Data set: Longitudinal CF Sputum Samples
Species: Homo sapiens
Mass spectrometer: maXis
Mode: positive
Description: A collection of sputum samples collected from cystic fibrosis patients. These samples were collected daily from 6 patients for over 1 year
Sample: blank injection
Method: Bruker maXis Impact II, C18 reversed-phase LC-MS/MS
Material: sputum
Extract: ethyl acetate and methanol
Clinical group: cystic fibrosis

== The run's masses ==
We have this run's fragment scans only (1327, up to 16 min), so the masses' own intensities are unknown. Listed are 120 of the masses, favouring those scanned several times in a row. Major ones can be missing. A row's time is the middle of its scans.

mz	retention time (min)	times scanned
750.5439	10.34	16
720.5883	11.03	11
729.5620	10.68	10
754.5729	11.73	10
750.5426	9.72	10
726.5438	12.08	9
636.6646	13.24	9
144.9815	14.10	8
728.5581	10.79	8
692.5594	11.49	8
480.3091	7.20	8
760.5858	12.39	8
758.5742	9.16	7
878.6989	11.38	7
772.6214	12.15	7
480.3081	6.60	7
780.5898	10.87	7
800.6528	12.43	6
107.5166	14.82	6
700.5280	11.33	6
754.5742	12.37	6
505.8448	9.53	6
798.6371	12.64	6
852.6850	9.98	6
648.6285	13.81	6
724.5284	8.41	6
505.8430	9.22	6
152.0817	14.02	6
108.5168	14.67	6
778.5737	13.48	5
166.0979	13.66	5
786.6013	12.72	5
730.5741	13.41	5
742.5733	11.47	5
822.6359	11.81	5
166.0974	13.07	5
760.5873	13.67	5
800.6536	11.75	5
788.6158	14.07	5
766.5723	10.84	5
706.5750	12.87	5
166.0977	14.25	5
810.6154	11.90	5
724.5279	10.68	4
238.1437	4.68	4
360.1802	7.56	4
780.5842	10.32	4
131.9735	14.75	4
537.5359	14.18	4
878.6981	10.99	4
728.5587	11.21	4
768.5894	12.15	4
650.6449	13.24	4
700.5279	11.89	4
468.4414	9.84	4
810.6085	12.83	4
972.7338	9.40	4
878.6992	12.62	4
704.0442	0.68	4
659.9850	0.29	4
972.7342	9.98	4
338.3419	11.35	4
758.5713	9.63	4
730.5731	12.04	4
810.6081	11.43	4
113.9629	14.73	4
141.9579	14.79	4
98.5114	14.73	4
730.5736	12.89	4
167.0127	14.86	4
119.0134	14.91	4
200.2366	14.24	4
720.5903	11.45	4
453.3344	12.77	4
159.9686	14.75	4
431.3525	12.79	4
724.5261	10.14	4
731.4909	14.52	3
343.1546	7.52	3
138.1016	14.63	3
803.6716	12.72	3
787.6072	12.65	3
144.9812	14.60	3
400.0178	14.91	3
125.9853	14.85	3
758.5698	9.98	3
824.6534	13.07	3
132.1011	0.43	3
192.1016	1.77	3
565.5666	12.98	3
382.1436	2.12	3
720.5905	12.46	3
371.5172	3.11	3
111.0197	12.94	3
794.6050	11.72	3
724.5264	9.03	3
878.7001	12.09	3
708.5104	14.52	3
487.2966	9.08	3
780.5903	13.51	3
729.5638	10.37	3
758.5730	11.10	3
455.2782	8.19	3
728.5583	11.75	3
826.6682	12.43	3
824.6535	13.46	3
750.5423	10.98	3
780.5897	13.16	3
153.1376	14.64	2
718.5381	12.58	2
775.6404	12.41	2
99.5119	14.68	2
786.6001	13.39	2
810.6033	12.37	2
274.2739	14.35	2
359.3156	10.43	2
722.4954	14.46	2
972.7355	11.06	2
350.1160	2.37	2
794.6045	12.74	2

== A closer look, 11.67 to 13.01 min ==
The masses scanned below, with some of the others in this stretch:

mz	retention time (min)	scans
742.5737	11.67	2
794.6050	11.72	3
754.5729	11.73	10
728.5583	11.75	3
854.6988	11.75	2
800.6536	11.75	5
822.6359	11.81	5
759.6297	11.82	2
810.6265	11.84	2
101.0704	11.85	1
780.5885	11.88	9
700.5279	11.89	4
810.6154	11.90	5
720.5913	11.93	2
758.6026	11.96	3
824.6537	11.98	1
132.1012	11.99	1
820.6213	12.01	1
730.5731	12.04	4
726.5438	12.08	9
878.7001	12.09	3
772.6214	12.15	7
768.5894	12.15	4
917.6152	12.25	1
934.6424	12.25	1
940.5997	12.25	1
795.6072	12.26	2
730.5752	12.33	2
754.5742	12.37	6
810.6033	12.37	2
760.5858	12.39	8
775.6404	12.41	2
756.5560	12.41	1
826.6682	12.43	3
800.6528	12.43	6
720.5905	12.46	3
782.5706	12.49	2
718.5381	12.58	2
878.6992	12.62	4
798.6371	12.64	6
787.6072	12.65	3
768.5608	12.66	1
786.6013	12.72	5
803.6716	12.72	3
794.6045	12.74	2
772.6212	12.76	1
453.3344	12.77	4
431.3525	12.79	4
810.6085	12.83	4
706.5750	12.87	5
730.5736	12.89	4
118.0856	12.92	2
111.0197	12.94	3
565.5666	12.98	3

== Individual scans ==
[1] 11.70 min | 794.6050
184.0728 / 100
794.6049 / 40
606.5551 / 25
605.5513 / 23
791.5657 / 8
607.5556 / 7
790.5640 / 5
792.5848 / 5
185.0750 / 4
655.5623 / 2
[M+H]+ of PC O-38:5, C46H84NO7P (rule-based lipid annotation).
Annotated peaks:
  605.5513: C39H73O4+
  794.6049: C46H85NO7P+ (precursor)

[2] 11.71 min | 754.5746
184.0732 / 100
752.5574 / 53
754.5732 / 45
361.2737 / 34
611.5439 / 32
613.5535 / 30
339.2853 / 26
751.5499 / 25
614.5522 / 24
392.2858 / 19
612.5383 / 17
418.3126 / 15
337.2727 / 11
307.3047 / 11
The ion is C43H81NO7P+. (p = 0.97). Likely class: Glycerophospholipids.
Annotated peaks:
  337.2727: C21H37O3+
  339.2853: C21H39O3+
  361.2737: C23H37O3+
  613.5535: C41H73O3+
  614.5522: C40H72NO3+
  754.5732: C43H81NO7P+ (precursor)

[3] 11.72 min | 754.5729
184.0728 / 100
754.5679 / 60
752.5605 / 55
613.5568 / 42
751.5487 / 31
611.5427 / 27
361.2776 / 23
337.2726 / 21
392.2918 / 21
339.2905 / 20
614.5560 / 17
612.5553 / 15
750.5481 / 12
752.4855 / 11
The ion is C43H81NO7P+. (p = 0.97). Likely class: Glycerophospholipids.
Annotated peaks:
  337.2726: C21H37O3+
  339.2905: C21H39O3+
  611.5427: C41H71O3+
  613.5568: C41H73O3+

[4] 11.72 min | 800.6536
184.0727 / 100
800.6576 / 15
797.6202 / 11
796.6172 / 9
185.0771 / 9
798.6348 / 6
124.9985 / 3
[M+H]+ of PC O-38:2, C46H90NO7P (rule-based lipid annotation). Only the total of carbons and double bonds is known.

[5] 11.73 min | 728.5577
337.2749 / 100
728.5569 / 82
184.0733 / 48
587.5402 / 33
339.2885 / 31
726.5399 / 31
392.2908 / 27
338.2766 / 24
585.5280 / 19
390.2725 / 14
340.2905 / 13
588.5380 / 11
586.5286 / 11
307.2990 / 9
The ion is C41H79NO7P+. (p = 1.00). Likely class: Glycerophospholipids.
Annotated peaks:
  307.2990: C21H39O+
  337.2749: C21H37O3+
  339.2885: C21H39O3+
  390.2725: C20H41NO4P+
  585.5280: C39H69O3+
  586.5286: C35H73NO3P+
  587.5402: C39H71O3+
  728.5569: C41H79NO7P+ (precursor)

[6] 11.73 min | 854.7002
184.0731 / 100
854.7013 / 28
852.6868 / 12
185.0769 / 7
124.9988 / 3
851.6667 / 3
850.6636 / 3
Lipid: PC O-42:3 (C50H96NO7P, [M+H]+).

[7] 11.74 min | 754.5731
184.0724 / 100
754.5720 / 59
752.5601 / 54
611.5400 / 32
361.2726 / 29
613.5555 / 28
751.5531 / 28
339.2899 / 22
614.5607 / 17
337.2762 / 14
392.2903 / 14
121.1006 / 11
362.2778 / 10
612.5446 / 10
The ion is C43H81NO7P+. (p = 0.97). Likely class: Glycerophospholipids.
Annotated peaks:
  121.1006: C9H13+
  339.2899: C21H39O3+
  361.2726: C23H37O3+
  611.5400: C41H71O3+
  613.5555: C41H73O3+
  614.5607: C37H77NO3P+
  754.5720: C43H81NO7P+ (precursor)

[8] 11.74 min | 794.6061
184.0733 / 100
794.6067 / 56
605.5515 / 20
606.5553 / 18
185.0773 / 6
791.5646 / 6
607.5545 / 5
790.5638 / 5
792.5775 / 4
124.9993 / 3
Lipid: PC O-38:5 (C46H84NO7P, [M+H]+).
Annotated peaks:
  605.5515: C39H73O4+
  794.6067: C46H85NO7P+ (precursor)

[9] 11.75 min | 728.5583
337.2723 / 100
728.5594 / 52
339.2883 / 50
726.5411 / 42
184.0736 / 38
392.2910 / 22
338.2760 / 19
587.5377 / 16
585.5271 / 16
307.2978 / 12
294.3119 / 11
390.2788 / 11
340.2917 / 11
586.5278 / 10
The ion is C41H79NO7P+. (p = 1.00). Likely class: Glycerophospholipids.
Annotated peaks:
  307.2978: C21H39O+
  337.2723: C21H37O3+
  339.2883: C21H39O3+
  585.5271: C39H69O3+
  586.5278: C35H73NO3P+
  587.5377: C39H71O3+
  728.5594: C41H79NO7P+ (precursor)

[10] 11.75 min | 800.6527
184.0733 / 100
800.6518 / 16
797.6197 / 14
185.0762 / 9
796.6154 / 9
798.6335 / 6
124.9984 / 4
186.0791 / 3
Level 3: PC O-38:2 | C46H90NO7P | [M+H]+.
Annotated peaks:
  124.9984: C2H6O4P+
  800.6518: C46H91NO7P+ (precursor)

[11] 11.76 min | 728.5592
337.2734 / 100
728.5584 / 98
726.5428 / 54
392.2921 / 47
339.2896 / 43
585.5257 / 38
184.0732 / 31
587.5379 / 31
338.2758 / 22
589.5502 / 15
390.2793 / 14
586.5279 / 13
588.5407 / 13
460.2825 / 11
The ion is C41H79NO7P+. (p = 0.98). Likely class: Glycerophospholipids.
Annotated peaks:
  337.2734: C21H37O3+
  339.2896: C21H39O3+
  460.2825: C23H43NO6P+
  585.5257: C39H69O3+
  587.5379: C39H71O3+
  728.5584: C41H79NO7P+ (precursor)

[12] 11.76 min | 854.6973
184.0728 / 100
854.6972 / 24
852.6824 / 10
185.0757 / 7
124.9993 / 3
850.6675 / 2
Lipid: PC O-42:3 (C50H96NO7P, [M+H]+).

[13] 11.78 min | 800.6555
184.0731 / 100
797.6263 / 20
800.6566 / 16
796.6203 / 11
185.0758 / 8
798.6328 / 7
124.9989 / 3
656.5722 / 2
Level 3: PC O-38:2 | C46H90NO7P | [M+H]+.

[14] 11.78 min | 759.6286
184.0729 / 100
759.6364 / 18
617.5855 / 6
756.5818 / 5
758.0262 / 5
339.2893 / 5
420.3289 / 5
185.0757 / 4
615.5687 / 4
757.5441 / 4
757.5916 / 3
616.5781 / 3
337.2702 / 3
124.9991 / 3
C43H88N2O6P+; most likely C43H87N2O6P as [M+H]+. No structure assigned. (p = 0.92) Likely class: Sphingolipids.

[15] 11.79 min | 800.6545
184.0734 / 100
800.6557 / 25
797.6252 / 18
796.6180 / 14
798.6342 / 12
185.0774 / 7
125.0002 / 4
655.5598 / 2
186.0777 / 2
Level 3: PC O-38:2 | C46H90NO7P | [M+H]+.

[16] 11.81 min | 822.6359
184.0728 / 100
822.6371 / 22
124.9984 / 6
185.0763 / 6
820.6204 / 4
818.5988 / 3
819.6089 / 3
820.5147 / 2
Appears at about the same time as scan 4, and the two masses fit one molecule, C46H90NO7P, as [M+H]+ there and [M+Na]+ here. From this scan alone: Level 3: PC O-40:5 | C48H88NO7P | [M+H]+.
Annotated peaks:
  124.9984: C2H6O4P+
  822.6371: C48H89NO7P+ (precursor)

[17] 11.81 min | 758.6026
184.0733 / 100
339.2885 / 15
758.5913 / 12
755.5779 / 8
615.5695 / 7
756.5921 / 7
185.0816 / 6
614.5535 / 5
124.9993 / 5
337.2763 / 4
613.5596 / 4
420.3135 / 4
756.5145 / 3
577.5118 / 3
The ion is C43H85NO7P+. (p = 0.94). Likely class: Glycerophospholipids.
Annotated peaks:
  124.9993: C2H6O4P+
  185.0816: C9H13O4+
  339.2885: C21H39O3+
  615.5695: C41H75O3+

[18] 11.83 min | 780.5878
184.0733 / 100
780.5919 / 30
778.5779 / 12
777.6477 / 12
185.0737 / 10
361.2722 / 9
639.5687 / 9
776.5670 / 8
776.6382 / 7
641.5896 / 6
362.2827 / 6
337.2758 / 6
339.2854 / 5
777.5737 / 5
The ion is C43H84NNaO7P+. (p = 0.91). Likely class: Glycerophospholipids. This ion alone may not settle the call.
Annotated peaks:
  639.5687: C41H76NaO3+
  780.5919: C43H84NNaO7P+ (precursor)

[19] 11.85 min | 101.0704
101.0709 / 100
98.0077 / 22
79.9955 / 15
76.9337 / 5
Tentative composition C4H9N2O+. A better scan would help confirm this.

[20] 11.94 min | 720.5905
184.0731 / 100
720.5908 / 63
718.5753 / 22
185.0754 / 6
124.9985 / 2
Lipid PC O-32:0 (C40H82NO7P, [M+H]+); chains and positions are not fixed. (p = 0.91)

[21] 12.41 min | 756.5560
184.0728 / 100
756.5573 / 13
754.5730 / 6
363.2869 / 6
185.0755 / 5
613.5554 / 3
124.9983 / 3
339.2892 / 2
Level 3: PC 34:3 | C42H78NO8P | [M+H]+.
Annotated peaks:
  363.2869: C23H39O3+
  756.5573: C42H79NO8P+ (precursor)

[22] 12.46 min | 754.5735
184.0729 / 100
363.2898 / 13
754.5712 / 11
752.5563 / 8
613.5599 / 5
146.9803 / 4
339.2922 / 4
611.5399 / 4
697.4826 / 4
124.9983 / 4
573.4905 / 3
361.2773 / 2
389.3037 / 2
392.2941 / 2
Tentative composition C43H81NO7P+. (p = 0.87). Likely class: Glycerophospholipids. A better scan would help confirm this.
Annotated peaks:
  363.2898: C23H39O3+
  754.5712: C43H81NO7P+ (precursor)

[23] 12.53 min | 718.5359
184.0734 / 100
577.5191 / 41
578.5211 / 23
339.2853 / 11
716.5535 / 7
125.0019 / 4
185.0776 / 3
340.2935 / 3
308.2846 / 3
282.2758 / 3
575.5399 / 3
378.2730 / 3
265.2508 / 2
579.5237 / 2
The ion is C39H77NO8P+. (p = 0.99). Likely class: Glycerophospholipids.
Annotated peaks:
  339.2853: C21H39O3+
  577.5191: C37H69O4+
  578.5211: C33H73NO4P+

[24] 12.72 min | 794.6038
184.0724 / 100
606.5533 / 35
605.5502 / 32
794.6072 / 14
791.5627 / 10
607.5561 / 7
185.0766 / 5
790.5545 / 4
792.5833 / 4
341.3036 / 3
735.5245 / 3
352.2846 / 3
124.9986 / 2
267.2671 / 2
The ion is C44H86NNaO7P+. (p = 0.96) Likely class: Glycerophospholipids. This ion alone may not settle the call.

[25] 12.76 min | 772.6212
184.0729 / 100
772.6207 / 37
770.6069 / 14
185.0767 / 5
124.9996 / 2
C44H87NO7P+; most likely C44H86NO7P as [M+H]+. No structure assigned. (p = 0.98) Likely class: Glycerophospholipids.

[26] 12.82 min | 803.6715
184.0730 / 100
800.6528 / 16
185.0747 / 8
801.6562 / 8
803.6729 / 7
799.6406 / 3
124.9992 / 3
Probably PC O-38:1, C46H92NO7P, as [M+H]+. The selected precursor is its M+1 isotope peak. (p = 0.85)

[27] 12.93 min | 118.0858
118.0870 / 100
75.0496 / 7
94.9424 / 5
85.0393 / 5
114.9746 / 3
The ion is C5H12NO2+.

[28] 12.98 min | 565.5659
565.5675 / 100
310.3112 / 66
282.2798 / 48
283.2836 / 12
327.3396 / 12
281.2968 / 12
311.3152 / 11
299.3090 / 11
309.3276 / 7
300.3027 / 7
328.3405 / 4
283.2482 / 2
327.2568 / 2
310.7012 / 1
C36H73N2O2+; most likely C36H72N2O2 as [M+H]+. No structure assigned. (p = 0.98). Likely class: Fatty Acyls.
Annotated peaks:
  281.2968: C18H37N2+
  282.2798: C18H36NO+
  309.3276: C20H41N2+
  310.3112: C20H40NO+
  565.5675: C36H73N2O2+ (precursor)
Ranked candidates for C36H72N2O2 [M+H]+:
  0.53 N-[2-(hexadecanoylamino)ethyl]octadecanamide, CCCCCCCCCCCCCCCCCC(=O)NCCNC(=O)CCCCCCCCCCCCCCC
  0.47 none of these

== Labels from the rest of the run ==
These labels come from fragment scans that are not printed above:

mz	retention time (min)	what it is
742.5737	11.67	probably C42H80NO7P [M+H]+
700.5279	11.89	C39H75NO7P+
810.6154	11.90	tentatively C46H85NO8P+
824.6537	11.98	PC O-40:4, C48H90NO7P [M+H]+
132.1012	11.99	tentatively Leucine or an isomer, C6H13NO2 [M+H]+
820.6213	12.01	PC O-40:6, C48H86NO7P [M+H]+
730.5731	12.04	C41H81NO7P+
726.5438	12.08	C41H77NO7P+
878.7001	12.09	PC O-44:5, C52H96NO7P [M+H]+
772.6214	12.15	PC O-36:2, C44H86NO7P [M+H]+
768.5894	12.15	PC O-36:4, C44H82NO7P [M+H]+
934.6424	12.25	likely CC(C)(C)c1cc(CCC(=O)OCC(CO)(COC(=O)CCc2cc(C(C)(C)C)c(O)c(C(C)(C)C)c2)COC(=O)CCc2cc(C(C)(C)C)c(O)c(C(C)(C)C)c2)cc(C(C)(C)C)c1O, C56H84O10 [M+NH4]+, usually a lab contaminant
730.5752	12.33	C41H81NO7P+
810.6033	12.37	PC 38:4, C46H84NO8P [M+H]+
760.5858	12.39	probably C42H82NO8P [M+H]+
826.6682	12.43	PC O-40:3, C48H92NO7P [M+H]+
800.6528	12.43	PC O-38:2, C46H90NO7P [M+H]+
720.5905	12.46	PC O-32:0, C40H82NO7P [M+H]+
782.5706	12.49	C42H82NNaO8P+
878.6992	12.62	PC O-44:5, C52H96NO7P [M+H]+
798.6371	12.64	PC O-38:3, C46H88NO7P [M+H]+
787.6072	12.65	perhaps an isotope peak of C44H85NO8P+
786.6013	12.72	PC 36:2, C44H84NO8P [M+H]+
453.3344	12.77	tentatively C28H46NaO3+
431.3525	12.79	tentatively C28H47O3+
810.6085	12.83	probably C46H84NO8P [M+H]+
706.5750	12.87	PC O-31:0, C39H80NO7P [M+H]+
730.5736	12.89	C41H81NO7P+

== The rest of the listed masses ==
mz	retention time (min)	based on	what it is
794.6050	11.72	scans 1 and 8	PC O-38:5, C46H84NO7P [M+H]+
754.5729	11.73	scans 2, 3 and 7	C43H81NO7P+
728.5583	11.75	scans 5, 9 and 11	C41H79NO7P+
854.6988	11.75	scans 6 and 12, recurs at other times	PC O-42:3, C50H96NO7P [M+H]+ (perhaps background, or a peak's tail)
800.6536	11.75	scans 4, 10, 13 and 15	PC O-38:2, C46H90NO7P [M+H]+
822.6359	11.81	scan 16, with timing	PC O-40:5, C48H88NO7P [M+H]+, though it may just be [M+Na]+ of the molecule that gives 800.6536 (PC O-38:2)
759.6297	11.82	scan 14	probably C43H87N2O6P [M+H]+
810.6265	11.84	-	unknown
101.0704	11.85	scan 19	tentatively C4H9N2O+
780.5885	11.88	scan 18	probably C43H84NNaO7P+
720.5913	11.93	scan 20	PC O-32:0, C40H82NO7P [M+H]+
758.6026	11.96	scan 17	C43H85NO7P+
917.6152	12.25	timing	probably [M+H]+ of the molecule that gives 934.6424 (C56H84O10), usually a lab contaminant
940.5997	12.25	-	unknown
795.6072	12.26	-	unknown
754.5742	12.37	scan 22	tentatively C43H81NO7P+
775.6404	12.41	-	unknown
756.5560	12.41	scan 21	PC 34:3, C42H78NO8P [M+H]+
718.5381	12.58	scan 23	C39H77NO8P+
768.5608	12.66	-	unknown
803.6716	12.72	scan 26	perhaps an isotope peak of C46H93NO7P+
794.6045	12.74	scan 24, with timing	probably [M+Na]+ of the molecule that gives 772.6212 (C44H86NO7P)
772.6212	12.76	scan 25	probably C44H86NO7P [M+H]+
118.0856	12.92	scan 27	probably C5H12NO2+
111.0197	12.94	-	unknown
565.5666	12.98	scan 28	probably C36H72N2O2 [M+H]+

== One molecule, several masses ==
- At 12.25 min, 2 masses probably come from one molecule, likely CC(C)(C)c1cc(CCC(=O)OCC(CO)(COC(=O)CCc2cc(C(C)(C)C)c(O)c(C(C)(C)C)c2)COC(=O)CCc2cc(C(C)(C)C)c(O)c(C(C)(C)C)c2)cc(C(C)(C)C)c1O (C56H84O10), usually a lab contaminant: 934.6424 [M+NH4]+ and 917.6152 [M+H]+.
- At 12.76 min, 2 masses probably come from one molecule, C44H86NO7P: 772.6212 [M+H]+ and 794.6045 [M+Na]+.